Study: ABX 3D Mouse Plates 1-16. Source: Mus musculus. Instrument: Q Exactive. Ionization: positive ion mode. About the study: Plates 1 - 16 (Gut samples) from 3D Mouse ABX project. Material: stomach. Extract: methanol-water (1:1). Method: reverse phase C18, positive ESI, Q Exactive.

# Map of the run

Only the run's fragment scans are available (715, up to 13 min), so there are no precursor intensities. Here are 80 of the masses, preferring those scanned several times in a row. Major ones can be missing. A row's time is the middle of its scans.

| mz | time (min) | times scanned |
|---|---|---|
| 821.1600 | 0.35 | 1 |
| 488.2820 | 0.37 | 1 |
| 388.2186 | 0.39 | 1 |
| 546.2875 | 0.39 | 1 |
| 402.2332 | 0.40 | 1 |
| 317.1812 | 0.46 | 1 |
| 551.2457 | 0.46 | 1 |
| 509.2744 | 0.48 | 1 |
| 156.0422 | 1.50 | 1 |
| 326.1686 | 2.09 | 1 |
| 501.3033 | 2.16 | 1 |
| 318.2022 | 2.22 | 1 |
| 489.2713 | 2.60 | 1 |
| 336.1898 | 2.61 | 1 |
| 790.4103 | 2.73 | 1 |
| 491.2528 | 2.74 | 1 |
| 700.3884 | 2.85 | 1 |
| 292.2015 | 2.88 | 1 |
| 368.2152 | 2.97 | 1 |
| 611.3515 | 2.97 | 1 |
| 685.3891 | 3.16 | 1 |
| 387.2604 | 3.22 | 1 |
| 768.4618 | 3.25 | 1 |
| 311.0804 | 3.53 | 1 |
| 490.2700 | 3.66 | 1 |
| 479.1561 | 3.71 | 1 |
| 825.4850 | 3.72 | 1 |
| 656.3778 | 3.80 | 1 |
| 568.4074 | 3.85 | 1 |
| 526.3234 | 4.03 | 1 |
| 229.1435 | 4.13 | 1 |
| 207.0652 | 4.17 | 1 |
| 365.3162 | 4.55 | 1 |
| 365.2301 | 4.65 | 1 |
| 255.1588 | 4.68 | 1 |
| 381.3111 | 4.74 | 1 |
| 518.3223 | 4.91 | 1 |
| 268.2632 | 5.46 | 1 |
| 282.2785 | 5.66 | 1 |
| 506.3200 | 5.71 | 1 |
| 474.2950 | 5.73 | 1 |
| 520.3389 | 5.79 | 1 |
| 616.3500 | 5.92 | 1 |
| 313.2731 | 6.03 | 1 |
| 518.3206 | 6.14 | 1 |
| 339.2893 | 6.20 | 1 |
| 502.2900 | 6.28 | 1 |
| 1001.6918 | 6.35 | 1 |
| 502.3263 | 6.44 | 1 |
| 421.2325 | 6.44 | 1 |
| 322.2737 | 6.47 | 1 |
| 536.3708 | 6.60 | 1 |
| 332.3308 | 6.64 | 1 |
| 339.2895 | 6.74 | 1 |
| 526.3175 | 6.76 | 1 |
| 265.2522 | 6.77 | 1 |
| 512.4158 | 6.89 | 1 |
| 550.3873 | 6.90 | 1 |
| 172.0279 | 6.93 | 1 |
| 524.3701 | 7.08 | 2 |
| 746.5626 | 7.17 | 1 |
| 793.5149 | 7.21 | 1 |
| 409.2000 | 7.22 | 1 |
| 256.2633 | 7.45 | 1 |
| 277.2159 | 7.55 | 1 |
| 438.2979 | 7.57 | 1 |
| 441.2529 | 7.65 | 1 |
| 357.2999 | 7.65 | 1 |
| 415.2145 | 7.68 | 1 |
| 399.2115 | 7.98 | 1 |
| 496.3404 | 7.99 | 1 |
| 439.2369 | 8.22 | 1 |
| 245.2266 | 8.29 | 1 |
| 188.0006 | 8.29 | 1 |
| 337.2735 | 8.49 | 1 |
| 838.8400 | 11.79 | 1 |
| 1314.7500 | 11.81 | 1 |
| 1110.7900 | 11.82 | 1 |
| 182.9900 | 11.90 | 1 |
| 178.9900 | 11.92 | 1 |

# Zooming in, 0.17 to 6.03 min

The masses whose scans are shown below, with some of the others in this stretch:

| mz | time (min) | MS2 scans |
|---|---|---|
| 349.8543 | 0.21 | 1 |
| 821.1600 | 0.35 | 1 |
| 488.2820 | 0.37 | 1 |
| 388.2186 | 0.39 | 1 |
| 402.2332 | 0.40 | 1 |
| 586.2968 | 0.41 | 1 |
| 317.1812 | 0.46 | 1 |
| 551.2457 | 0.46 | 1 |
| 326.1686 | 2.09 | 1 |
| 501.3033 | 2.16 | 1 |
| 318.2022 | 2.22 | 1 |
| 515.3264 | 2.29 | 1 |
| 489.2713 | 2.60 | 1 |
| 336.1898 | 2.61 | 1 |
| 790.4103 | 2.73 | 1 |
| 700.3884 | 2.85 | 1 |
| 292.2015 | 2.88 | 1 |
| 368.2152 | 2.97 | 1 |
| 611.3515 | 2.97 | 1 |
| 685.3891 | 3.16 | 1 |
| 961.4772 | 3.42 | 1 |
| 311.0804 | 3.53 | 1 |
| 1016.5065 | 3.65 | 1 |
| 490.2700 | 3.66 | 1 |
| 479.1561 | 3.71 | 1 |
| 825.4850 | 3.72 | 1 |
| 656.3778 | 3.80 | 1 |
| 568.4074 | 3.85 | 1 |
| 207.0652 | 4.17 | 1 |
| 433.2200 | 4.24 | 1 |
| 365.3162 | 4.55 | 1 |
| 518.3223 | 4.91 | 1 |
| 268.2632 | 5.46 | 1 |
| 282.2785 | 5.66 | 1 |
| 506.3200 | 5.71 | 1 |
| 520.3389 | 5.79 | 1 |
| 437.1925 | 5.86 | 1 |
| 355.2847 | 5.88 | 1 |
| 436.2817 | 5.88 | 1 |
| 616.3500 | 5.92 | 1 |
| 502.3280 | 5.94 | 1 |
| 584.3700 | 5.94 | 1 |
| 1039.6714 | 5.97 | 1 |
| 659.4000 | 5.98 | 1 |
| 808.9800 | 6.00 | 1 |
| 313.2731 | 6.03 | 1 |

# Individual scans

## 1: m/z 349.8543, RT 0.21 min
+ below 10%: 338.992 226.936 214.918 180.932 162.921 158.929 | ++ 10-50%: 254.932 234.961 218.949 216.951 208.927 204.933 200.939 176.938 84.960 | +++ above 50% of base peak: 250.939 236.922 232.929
Reads as inorganic or metal-containing ion.

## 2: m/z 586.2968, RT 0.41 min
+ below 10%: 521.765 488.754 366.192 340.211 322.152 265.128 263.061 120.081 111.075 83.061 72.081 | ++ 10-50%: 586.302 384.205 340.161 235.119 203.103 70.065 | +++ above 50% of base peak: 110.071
Best ion formula, uncertain: C26H41N7NaO7+. This ion alone may not settle the call.
Assigned peaks: 70.065: C4H8N+ | 110.071: C5H8N3+ | 120.081: C8H10N+ | 203.103: C8H15N2O4+ | 235.119: C11H15N4O2+ | 340.161: C14H22N5O5+ | 586.302: C26H41N7NaO7+ (precursor)

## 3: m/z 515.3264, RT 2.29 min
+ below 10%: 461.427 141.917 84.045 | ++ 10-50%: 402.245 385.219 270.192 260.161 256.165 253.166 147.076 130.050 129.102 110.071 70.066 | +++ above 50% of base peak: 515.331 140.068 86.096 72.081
Best ion formula, uncertain: C24H44N5O7+. The selected precursor is its M+1 isotope peak.

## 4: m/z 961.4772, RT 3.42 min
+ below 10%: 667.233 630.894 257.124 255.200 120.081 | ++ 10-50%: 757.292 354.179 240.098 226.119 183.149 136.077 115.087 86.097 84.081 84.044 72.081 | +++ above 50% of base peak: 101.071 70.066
Small ions: 120.081 C8H10N+, 115.087 C5H11N2O+, 101.071 C4H9N2O+, 86.097 C5H12N+, 84.081 C5H10N+, 84.044 C4H6NO+, 72.081 C4H10N+, 70.066 C4H8N+. Commonly read as 86.097 (leucine or isoleucine immonium), 84.044 (glutamate or glutamine fragment), 70.066 (proline immonium), though other structures fit.

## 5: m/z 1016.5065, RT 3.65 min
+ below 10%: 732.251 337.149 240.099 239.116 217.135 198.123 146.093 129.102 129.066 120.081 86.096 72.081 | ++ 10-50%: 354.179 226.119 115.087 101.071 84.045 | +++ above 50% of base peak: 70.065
Small ions: 146.093 C5H12N3O2+, 120.081 C8H10N+, 115.087 C5H11N2O+, 101.071 C4H9N2O+, 86.096 C5H12N+, 84.045 C4H6NO+, 70.065 C4H8N+. Commonly read as 84.045 (glutamate or glutamine fragment), 70.065 (proline immonium), though other structures fit.

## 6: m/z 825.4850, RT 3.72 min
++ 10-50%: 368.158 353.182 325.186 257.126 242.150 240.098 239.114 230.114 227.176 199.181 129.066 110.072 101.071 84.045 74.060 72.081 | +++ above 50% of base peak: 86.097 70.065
Small ions: 129.066 C5H9N2O2+, 101.071 C4H9N2O+, 86.097 C5H12N+, 84.045 C4H6NO+, 74.060 C3H8NO+, 72.081 C4H10N+, 70.065 C4H8N+. Commonly read as 86.097 (leucine or isoleucine immonium), 84.045 (glutamate or glutamine fragment), 70.065 (proline immonium), though other structures fit.

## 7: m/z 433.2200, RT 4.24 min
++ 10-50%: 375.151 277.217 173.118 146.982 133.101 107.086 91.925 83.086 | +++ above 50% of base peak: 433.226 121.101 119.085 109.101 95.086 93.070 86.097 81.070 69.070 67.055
Small ions: 173.118 C9H17O3+, 133.101 C10H13+, 121.101 C9H13+, 119.085 C9H11+, 109.101 C8H13+, 107.086 C8H11+, 95.086 C7H11+, 93.070 C7H9+, 86.097 C5H12N+, 83.086 C6H11+, 81.070 C6H9+, 69.070 C5H9+, 67.055 C5H7+. Commonly read as 86.097 (leucine or isoleucine immonium), though other structures fit.

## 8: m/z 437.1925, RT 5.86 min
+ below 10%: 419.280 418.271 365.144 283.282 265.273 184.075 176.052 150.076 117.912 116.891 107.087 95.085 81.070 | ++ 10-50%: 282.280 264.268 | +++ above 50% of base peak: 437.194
Best ion formula, uncertain: C24H30NaO6+.

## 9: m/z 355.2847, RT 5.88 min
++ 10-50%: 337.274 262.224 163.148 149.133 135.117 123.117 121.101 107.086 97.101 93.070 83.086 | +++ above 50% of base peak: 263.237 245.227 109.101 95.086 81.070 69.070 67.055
Likely formula C21H38O4 ([M+H]+, ion C21H39O4+).
Assigned peaks: 67.055: C5H7+ | 69.070: C5H9+ | 81.070: C6H9+ | 83.086: C6H11+ | 93.070: C7H9+ | 95.086: C7H11+ | 97.101: C7H13+ | 107.086: C8H11+ | 109.101: C8H13+ | 121.101: C9H13+ | 123.117: C9H15+ | 135.117: C10H15+ | 149.133: C11H17+ | 163.148: C12H19+ (loss of C9H20O4) | 245.227: C18H29+ | 263.237: C18H31O+ (loss of C3H8O3) | 337.274: C21H37O3+ (loss of H2O)

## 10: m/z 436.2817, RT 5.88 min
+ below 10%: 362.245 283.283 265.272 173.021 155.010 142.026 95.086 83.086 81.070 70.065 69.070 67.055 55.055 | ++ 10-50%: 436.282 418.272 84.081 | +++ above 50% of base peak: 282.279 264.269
Tentatively the lipid LPE O-16:2 (C21H42NO6P, [M+H]+).
Assigned peaks: 67.055: C5H7+ | 69.070: C5H9+ | 81.070: C6H9+ | 84.081: C5H10N+ | 95.086: C7H11+ | 155.010: C3H8O5P+ | 264.269: C18H34N+ (loss of C3H9O6P) | 282.279: C18H36NO+ (loss of C3H7O5P) | 362.245: C18H37NO4P+ (loss of C3H6O2) | 418.272: C21H41NO5P+ (loss of H2O) | 436.282: C21H43NO6P+ (precursor)

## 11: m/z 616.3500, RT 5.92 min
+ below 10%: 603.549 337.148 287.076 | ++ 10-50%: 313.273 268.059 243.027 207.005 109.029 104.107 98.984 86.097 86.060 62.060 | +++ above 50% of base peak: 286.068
Small ions: 109.029 C6H5O2+, 104.107 C5H14NO+, 86.097 C5H12N+, 86.060 C4H8NO+, 62.060 C2H8NO+.

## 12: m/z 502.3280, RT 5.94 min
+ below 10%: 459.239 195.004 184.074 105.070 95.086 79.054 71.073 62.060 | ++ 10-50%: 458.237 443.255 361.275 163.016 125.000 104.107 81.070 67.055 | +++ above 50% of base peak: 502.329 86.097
Best ion formula, uncertain: C26H49NO6P+. Likely class: Glycerophospholipids.
Assigned peaks: 62.060: C2H8NO+ | 67.055: C5H7+ | 79.054: C6H7+ | 81.070: C6H9+ | 86.097: C5H12N+ | 95.086: C7H11+ | 104.107: C5H14NO+ | 125.000: C2H6O4P+ | 163.016: C5H8O4P+ | 184.074: C5H15NO4P+ | 361.275: C23H37O3+ | 443.255: C23H40O6P+ (loss of C3H9N) | 502.329: C26H49NO6P+ (precursor)

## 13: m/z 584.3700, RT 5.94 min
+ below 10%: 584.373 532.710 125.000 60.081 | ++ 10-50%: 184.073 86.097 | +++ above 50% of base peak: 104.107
Best ion formula, uncertain: C31H55NO7P+. Likely class: Glycerophospholipids.
Assigned peaks: 86.097: C5H12N+ | 104.107: C5H14NO+ | 125.000: C2H6O4P+ | 184.073: C5H15NO4P+ | 584.373: C31H55NO7P+ (precursor)

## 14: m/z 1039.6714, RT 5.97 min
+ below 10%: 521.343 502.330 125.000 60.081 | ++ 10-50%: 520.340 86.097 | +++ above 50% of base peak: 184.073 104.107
Best ion formula, uncertain: C52H101N2O14P2+.
Assigned peaks: 60.081: C3H10N+ | 86.097: C5H12N+ | 104.107: C5H14NO+ | 125.000: C2H6O4P+ | 184.073: C5H15NO4P+

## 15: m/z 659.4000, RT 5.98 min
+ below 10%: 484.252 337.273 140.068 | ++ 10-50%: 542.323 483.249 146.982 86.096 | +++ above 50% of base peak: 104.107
Small ions: 104.107 C5H14NO+, 86.096 C5H12N+. Commonly read as 104.107 (choline), 86.096 (leucine or isoleucine immonium), though other structures fit.

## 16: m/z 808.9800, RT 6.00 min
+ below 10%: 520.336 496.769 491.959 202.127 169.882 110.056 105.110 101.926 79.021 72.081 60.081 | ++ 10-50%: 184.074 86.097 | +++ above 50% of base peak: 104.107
Small ions: 104.107 C5H14NO+, 86.097 C5H12N+, 60.081 C3H10N+. Commonly read as 104.107 (choline), though other structures fit.

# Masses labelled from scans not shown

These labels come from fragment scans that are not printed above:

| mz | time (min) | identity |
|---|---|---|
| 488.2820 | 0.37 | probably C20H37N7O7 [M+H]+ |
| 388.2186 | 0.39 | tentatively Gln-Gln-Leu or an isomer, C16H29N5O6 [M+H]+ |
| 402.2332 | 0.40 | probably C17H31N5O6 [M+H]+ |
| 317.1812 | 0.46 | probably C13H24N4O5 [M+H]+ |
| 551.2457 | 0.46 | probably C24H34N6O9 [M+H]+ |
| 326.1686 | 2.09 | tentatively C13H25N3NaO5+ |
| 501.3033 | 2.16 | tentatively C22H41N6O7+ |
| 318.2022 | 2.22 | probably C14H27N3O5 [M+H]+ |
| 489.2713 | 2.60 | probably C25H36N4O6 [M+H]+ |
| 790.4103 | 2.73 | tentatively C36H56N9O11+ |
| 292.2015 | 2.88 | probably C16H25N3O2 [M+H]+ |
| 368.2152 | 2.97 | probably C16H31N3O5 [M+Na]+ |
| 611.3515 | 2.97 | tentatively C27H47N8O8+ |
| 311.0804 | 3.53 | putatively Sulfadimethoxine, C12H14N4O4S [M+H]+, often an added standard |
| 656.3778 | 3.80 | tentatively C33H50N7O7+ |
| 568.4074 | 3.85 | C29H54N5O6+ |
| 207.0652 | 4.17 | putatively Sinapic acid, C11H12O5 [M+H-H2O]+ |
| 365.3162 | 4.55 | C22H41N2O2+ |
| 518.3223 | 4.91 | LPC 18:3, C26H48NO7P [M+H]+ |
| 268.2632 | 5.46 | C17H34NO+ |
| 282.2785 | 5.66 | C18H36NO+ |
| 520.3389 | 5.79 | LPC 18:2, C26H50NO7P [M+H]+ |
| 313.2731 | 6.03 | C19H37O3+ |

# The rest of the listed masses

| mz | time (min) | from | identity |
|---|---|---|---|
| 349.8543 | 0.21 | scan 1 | probably an inorganic or metal-containing ion |
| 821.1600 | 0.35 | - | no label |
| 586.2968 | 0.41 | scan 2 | tentatively C26H41N7NaO7+ |
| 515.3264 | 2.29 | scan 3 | perhaps an isotope peak of C24H44N5O7+ |
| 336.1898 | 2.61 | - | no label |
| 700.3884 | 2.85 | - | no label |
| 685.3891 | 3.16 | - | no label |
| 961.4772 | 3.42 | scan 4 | no label |
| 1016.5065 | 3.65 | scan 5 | no label |
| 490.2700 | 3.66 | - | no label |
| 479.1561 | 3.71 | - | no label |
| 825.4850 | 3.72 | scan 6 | no label |
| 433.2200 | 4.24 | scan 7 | no label |
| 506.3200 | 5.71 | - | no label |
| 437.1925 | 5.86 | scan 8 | tentatively C24H30NaO6+ |
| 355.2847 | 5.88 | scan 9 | probably C21H38O4 [M+H]+ |
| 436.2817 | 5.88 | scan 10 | tentatively LPE O-16:2, C21H42NO6P [M+H]+ |
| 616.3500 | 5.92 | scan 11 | no label |
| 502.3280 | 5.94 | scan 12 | tentatively C26H49NO6P+ |
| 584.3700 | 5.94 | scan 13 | tentatively C31H55NO7P+ |
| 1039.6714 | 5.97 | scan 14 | tentatively C52H101N2O14P2+ |
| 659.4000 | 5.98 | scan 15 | no label |
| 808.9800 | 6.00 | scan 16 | no label |